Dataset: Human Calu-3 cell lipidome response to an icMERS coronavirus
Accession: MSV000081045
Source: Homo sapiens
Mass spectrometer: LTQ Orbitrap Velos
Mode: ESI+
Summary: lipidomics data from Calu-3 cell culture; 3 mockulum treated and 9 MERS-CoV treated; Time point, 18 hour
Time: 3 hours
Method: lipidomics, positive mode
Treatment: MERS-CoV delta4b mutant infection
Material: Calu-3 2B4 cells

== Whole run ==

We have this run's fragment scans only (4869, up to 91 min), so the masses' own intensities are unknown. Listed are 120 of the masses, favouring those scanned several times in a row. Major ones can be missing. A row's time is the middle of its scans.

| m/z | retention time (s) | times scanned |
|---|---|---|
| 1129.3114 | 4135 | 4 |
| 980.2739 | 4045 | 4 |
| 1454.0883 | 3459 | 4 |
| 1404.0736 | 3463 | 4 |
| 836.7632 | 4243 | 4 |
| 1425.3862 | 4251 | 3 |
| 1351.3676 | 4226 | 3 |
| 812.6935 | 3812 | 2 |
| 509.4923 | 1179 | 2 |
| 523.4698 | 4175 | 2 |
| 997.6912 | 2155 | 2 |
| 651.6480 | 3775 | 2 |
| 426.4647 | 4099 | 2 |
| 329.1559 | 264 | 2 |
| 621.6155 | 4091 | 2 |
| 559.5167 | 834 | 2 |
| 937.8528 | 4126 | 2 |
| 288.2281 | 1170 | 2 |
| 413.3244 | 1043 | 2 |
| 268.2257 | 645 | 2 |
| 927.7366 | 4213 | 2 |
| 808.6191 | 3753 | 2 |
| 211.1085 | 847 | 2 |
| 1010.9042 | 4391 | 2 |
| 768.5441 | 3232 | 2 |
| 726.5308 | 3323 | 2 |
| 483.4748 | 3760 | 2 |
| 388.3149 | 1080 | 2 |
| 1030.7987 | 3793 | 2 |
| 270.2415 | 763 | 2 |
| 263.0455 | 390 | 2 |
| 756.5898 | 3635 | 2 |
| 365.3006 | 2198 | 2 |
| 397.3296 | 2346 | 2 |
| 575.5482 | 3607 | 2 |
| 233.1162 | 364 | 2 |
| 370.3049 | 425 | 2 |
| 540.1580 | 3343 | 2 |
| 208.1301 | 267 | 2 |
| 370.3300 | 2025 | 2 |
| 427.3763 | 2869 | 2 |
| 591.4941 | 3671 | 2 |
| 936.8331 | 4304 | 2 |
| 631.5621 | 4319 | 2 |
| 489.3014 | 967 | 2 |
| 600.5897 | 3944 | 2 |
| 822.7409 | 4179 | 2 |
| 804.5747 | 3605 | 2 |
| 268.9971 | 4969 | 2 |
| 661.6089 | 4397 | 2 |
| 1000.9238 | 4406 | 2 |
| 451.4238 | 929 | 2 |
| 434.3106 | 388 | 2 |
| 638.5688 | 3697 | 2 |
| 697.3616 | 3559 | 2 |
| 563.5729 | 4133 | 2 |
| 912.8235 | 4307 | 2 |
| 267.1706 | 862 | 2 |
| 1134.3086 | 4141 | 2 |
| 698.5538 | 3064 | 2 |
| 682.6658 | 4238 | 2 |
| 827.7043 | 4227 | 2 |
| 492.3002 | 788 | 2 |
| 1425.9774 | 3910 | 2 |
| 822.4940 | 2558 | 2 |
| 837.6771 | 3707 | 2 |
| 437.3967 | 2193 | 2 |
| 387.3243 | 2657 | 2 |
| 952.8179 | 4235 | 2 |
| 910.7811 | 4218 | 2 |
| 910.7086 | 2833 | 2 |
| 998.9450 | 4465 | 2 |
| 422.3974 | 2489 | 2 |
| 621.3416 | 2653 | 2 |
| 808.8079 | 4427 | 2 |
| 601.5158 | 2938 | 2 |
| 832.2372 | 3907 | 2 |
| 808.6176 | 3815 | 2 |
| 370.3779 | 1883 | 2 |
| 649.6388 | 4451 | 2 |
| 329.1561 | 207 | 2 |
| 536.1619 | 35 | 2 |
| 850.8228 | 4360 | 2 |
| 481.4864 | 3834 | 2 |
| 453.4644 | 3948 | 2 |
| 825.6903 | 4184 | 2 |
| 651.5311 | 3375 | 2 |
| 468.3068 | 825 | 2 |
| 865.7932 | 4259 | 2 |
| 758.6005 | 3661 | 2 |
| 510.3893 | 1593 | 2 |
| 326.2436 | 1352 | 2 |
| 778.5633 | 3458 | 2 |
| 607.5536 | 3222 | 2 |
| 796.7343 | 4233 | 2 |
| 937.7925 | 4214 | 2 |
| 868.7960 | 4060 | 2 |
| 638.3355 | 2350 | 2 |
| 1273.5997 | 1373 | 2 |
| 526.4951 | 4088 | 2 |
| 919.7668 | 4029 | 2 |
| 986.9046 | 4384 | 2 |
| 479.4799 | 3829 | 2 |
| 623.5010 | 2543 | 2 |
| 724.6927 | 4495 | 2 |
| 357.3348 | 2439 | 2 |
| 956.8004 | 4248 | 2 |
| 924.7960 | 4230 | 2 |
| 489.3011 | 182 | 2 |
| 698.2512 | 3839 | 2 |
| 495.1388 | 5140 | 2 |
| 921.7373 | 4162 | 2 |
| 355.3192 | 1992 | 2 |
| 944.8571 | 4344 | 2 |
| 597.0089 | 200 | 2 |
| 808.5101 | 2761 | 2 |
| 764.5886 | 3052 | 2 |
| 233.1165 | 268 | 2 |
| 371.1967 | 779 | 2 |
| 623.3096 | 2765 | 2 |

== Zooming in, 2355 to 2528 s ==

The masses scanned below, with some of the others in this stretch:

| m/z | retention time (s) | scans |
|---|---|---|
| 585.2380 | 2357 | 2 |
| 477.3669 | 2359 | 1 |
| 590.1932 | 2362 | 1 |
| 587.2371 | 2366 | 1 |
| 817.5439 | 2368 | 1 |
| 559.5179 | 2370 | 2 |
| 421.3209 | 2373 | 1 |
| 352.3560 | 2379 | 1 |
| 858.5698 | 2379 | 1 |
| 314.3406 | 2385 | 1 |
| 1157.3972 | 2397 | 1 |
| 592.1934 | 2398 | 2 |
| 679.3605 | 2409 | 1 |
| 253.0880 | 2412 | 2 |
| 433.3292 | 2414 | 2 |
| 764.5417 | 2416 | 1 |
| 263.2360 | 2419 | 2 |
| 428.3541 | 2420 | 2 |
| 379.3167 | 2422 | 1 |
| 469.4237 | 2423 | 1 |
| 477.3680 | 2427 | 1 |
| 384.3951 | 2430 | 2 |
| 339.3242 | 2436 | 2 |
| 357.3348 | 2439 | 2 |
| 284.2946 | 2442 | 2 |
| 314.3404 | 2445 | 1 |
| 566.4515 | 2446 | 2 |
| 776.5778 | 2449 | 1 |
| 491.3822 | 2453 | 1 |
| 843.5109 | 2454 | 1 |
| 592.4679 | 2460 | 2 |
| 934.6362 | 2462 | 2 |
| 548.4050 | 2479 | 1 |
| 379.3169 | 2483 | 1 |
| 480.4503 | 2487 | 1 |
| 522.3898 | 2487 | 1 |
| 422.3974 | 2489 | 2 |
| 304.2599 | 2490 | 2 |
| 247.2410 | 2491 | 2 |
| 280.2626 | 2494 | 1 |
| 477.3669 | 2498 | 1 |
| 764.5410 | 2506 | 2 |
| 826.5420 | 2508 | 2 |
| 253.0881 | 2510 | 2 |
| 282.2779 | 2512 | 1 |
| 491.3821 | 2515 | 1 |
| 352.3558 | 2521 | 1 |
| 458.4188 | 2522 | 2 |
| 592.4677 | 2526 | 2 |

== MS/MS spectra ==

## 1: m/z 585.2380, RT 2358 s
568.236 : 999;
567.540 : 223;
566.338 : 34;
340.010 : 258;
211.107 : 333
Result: Ranked ion formulas (unconfirmed): C26H41N4O7S2+ 0.08.

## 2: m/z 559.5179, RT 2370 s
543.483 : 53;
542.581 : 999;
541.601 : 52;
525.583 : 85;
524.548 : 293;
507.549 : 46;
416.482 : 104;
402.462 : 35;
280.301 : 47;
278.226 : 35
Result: Likely inorganic or metal-containing ion. Confidence 0.80.

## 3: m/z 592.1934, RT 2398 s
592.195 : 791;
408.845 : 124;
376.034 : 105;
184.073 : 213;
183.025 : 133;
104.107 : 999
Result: Ranked ion formulas (unconfirmed): C27H34N3O10S+ 0.09. Low-mass fragments fit 104.107 C5H14NO+. Often a marker: 104.107 (choline); isomers are possible.

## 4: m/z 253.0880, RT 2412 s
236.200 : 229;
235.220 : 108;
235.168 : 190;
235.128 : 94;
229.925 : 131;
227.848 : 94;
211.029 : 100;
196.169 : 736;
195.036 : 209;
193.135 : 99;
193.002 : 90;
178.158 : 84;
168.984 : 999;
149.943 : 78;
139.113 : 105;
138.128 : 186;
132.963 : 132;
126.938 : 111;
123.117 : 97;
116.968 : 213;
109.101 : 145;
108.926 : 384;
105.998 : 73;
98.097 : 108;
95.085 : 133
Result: Low-mass fragments fit 123.117 C9H15+, 109.101 C8H13+, 95.085 C7H11+.

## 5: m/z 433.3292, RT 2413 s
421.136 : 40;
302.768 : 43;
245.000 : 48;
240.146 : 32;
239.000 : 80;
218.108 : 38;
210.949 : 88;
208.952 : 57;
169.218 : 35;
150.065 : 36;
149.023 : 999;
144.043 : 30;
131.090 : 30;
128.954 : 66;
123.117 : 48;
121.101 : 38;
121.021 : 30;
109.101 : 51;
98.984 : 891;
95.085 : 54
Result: Best ion formula, uncertain: C27H45O4+. Confidence 0.58.
Peaks:
95.085 = C7H11+
109.101 = C8H13+
123.117 = C9H15+
149.023 = C8H5O3+
Possible structures for C27H44O4 [M+H]+ (probability):
2-O-decyl 1-O-nonyl benzene-1,2-dicarboxylate, CCCCCCCCCCOC(=O)c1ccccc1C(=O)OCCCCCCCCC, p=0.16
something else, p=0.84

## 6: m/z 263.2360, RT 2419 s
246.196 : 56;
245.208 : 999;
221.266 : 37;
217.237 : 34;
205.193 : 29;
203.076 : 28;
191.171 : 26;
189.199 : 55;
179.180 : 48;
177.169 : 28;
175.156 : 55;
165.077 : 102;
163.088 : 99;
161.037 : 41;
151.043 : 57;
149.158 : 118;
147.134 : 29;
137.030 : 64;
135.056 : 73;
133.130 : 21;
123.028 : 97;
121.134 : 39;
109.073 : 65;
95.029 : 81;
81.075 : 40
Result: Composition C18H31O+; not identified further. A better scan would help confirm this. Much of the strong signal is not assigned to this ion.

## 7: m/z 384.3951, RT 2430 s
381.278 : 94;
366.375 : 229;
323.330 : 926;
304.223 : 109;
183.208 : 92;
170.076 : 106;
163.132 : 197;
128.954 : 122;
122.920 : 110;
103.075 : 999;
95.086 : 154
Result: Low-mass fragments fit 163.132 C8H19O3+, 95.086 C7H11+.

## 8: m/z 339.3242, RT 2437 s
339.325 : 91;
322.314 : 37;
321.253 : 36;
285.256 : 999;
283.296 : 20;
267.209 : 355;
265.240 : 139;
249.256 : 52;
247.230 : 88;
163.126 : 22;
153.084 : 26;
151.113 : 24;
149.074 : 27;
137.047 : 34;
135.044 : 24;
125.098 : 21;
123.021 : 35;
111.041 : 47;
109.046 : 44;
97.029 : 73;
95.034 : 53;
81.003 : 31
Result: Best ion formula, uncertain: C22H43O2+. Much of the strong signal is not assigned to this ion.

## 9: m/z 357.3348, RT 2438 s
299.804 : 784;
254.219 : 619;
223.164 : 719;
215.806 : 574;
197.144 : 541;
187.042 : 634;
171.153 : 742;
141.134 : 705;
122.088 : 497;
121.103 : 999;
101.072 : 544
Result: Best ion formula, uncertain: C22H45O3+. Another ion of the same compound would help confirm this.

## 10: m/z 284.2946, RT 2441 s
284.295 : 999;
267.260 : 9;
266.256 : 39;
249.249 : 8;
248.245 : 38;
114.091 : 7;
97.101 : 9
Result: Best ion formula, uncertain: C18H38NO+.

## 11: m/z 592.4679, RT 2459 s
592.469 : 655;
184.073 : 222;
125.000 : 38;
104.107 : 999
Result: [M+H]+ of LPC O-24:1, C32H66NO6P. Confidence 0.94.
Peaks:
104.107 = C5H14NO+
184.073 = C5H15NO4P+
592.469 = C32H67NO6P+ (precursor)

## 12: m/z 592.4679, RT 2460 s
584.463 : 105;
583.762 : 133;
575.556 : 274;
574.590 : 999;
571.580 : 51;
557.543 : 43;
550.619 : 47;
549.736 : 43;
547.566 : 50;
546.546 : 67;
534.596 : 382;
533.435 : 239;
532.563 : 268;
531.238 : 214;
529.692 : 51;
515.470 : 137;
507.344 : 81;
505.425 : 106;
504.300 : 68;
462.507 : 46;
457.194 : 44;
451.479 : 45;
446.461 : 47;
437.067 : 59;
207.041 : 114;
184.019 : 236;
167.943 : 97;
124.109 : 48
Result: Composition C32H67NO6P+; not identified further. A better scan would help confirm this.

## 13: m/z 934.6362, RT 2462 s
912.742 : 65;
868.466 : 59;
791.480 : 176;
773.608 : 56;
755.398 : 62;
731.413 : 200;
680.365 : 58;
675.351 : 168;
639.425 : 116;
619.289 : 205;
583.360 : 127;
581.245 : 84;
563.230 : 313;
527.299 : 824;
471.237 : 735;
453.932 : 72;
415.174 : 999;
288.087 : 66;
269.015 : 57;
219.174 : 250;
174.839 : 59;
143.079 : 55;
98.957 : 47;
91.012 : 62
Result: Tentatively CC(C)(C)c1cc(CCC(=O)OCC(CO)(COC(=O)CCc2cc(C(C)(C)C)c(O)c(C(C)(C)C)c2)COC(=O)CCc2cc(C(C)(C)C)c(O)c(C(C)(C)C)c2)cc(C(C)(C)C)c1O (C56H84O10, [M+NH4]+). Confidence 0.68.
Peaks:
219.174 = C15H23O+
288.087 = C15H14NO5+
415.174 = C23H27O7+
471.237 = C27H35O7+
527.299 = C31H43O7+
583.360 = C35H51O7+
639.425 = C39H59O7+
773.608 = C51H81O5+
Possible structures for C56H84O10 [M+NH4]+ (probability):
CC(C)(C)c1cc(CCC(=O)OCC(CO)(COC(=O)CCc2cc(C(C)(C)C)c(O)c(C(C)(C)C)c2)COC(=O)CCc2cc(C(C)(C)C)c(O)c(C(C)(C)C)c2)cc(C(C)(C)C)c1O, p=0.68
something else, p=0.32

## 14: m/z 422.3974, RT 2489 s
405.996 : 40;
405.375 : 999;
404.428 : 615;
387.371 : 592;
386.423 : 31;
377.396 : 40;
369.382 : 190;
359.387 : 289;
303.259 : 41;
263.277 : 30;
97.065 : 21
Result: Best ion formula, uncertain: C27H52NO2+. A better scan would help confirm this. Much of the strong signal is not assigned to this ion.

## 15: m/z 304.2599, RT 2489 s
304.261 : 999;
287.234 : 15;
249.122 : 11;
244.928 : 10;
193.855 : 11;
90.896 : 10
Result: Composition C18H35NNaO+; not identified further. Another ion of the same compound would help confirm this.

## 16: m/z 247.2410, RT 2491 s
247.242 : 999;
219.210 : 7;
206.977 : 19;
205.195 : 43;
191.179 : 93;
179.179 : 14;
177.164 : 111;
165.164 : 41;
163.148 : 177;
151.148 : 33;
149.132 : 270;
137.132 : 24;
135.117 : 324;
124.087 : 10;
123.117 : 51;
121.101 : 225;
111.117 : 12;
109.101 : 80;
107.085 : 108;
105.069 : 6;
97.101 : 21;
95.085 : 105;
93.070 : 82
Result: Composition C18H31+; not identified further. Confidence 1.00.
Peaks:
93.070 = C7H9+
95.085 = C7H11+
97.101 = C7H13+
107.085 = C8H11+
109.101 = C8H13+
121.101 = C9H13+
123.117 = C9H15+
135.117 = C10H15+
137.132 = C10H17+
149.132 = C11H17+ (C7H14 lost)
151.148 = C11H19+ (C7H12 lost)
163.148 = C12H19+ (C6H12 lost)
165.164 = C12H21+ (C6H10 lost)
177.164 = C13H21+ (C5H10 lost)
179.179 = C13H23+ (C5H8 lost)
191.179 = C14H23+ (C4H8 lost)
205.195 = C15H25+ (C3H6 lost)
247.242 = C18H31+ (precursor)

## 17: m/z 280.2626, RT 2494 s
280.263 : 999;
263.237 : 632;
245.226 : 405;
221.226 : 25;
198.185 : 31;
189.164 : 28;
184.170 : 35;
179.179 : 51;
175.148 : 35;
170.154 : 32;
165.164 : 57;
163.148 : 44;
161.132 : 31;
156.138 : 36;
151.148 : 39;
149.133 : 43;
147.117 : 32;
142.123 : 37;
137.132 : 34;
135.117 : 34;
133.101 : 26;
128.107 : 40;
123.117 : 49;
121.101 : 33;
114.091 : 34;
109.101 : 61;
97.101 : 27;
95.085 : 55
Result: Composition C18H34NO+; not identified further. Confidence 1.00. Class: Fatty Acyls.
Peaks:
95.085 = C7H11+
97.101 = C7H13+
109.101 = C8H13+
114.091 = C6H12NO+
121.101 = C9H13+
123.117 = C9H15+
128.107 = C7H14NO+
133.101 = C10H13+
135.117 = C10H15+
137.132 = C10H17+
142.123 = C8H16NO+
147.117 = C11H15+
149.133 = C11H17+
151.148 = C11H19+
156.138 = C9H18NO+
163.148 = C12H19+
165.164 = C12H21+
170.154 = C10H20NO+
179.179 = C13H23+
184.170 = C11H22NO+ (C7H12 lost)
198.185 = C12H24NO+ (C6H10 lost)
245.226 = C18H29+ (H2O + NH3 lost)
263.237 = C18H31O+ (NH3 lost)
280.263 = C18H34NO+ (precursor)

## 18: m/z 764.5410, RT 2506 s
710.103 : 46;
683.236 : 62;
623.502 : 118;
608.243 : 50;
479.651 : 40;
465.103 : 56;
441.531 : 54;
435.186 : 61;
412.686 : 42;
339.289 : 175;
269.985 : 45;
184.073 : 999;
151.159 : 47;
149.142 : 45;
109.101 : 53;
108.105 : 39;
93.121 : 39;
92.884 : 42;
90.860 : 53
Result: A weak lead: PS 34:0, C40H78NO10P, [M+H]+. A better scan would help confirm this. Confidence 0.64.
Peaks:
109.101 = C8H13+
184.073 = C5H15NO4P+
339.289 = C21H39O3+
623.502 = C34H72O7P+

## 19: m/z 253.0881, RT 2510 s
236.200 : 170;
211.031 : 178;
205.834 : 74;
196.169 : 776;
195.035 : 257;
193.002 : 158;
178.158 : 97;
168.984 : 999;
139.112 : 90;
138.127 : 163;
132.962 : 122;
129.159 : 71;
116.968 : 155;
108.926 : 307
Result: Low-mass fragments fit 139.112 C9H15O+.

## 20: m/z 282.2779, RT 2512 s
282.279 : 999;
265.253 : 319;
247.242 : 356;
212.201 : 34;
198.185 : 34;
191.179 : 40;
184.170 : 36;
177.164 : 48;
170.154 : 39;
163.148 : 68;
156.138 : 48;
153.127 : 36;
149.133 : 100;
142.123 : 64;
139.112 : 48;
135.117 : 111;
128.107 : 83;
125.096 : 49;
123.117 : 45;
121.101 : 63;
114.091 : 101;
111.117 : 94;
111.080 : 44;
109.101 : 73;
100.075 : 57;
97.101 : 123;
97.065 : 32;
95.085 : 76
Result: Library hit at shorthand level: FA 18:1 amide | C18H35NO | [M+H]+. (fatty acid amide).
Peaks:
95.085 = C7H11+
97.065 = C6H9O+
97.101 = C7H13+
100.075 = C5H10NO+
109.101 = C8H13+
111.080 = C7H11O+
111.117 = C8H15+
114.091 = C6H12NO+
121.101 = C9H13+
123.117 = C9H15+
125.096 = C8H13O+
128.107 = C7H14NO+
135.117 = C10H15+
139.112 = C9H15O+
142.123 = C8H16NO+
149.133 = C11H17+
153.127 = C10H17O+
156.138 = C9H18NO+
170.154 = C10H20NO+
184.170 = C11H22NO+ (C7H14 lost)
198.185 = C12H24NO+ (C6H12 lost)
212.201 = C13H26NO+ (C5H10 lost)
247.242 = C18H31+ (H2O + NH3 lost)
265.253 = C18H33O+ (NH3 lost)
282.279 = C18H36NO+ (precursor)

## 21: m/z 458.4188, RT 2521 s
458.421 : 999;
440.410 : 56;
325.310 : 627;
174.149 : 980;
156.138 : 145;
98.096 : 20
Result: C27H56NO4+; most likely C27H55NO4 as [M+H]+. No structure assigned. Confidence 0.94. Class: Fatty Acyls.
Peaks:
156.138 = C9H18NO+
174.149 = C9H20NO2+
325.310 = C21H41O2+
440.410 = C27H54NO3+ (H2O lost)
458.421 = C27H56NO4+ (precursor)
Possible structures for C27H55NO4 [M+H]+ (probability):
CCCCCCCCCCCCCCCCCC(=O)OC(C)CN(CC(C)O)CC(C)O (in silico), p=0.10
something else, p=0.90

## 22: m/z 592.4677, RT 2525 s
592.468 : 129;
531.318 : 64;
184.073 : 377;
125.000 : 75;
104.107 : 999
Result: [M+H]+ of LPC O-24:1, C32H66NO6P. Confidence 0.93.
Peaks:
104.107 = C5H14NO+
125.000 = C2H6O4P+
184.073 = C5H15NO4P+
592.468 = C32H67NO6P+ (precursor)

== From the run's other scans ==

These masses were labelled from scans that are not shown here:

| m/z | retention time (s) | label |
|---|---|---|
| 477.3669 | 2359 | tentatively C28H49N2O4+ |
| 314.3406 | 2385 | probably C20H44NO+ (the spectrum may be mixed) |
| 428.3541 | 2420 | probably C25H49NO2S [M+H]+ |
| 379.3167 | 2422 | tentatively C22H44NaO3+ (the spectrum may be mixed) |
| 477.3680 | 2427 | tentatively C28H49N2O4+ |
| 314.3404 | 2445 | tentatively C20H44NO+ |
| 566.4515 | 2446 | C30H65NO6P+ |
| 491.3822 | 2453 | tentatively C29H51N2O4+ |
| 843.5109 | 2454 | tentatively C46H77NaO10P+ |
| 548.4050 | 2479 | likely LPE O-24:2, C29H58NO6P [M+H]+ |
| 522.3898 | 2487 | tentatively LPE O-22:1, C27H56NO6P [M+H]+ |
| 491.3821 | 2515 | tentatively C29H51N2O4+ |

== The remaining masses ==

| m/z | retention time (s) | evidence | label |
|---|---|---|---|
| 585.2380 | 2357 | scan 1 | unassigned |
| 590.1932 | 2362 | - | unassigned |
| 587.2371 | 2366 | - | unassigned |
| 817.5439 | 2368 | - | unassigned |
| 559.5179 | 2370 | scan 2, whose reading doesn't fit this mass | unassigned |
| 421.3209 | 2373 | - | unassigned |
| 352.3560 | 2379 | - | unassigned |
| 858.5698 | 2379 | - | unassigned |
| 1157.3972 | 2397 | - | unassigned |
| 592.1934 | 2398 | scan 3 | unassigned |
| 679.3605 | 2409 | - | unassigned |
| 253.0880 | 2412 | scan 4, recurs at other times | unassigned (perhaps background, or a peak's tail) |
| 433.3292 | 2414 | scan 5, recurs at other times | tentatively C27H45O4+ (perhaps background, or a peak's tail) |
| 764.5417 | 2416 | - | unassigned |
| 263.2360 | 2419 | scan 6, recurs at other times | probably C18H31O+ (the spectrum may be mixed) (perhaps background, or a peak's tail) |
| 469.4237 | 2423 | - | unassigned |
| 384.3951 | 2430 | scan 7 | unassigned |
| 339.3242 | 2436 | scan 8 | tentatively C22H43O2+ (the spectrum may be mixed) |
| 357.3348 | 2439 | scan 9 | tentatively C22H45O3+ |
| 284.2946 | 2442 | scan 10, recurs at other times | tentatively C18H38NO+ (perhaps background, or a peak's tail) |
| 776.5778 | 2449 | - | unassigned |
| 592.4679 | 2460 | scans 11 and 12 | LPC O-24:1, C32H66NO6P [M+H]+ |
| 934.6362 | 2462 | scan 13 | tentatively CC(C)(C)c1cc(CCC(=O)OCC(CO)(COC(=O)CCc2cc(C(C)(C)C)c(O)c(C(C)(C)C)c2)COC(=O)CCc2cc(C(C)(C)C)c(O)c(C(C)(C)C)c2)cc(C(C)(C)C)c1O, C56H84O10 [M+NH4]+, usually a lab contaminant |
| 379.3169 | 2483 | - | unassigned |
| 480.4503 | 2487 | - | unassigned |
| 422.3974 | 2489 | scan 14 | tentatively C27H52NO2+ (the spectrum may be mixed) |
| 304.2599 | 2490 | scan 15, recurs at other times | probably C18H35NNaO+ (perhaps background, or a peak's tail) |
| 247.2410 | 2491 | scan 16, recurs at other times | C18H31+ (perhaps background, or a peak's tail) |
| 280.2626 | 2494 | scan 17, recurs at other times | C18H34NO+ (perhaps background, or a peak's tail) |
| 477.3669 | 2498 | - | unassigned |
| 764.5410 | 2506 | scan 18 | tentatively PS 34:0, C40H78NO10P [M+H]+ |
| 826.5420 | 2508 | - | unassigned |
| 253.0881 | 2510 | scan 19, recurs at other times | unassigned (perhaps background, or a peak's tail) |
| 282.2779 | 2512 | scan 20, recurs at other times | putatively FA 18:1 amide, C18H35NO [M+H]+, usually a lab contaminant (perhaps background, or a peak's tail) |
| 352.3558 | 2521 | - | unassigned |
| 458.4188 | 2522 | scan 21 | probably C27H55NO4 [M+H]+ |
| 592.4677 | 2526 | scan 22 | LPC O-24:1, C32H66NO6P [M+H]+ |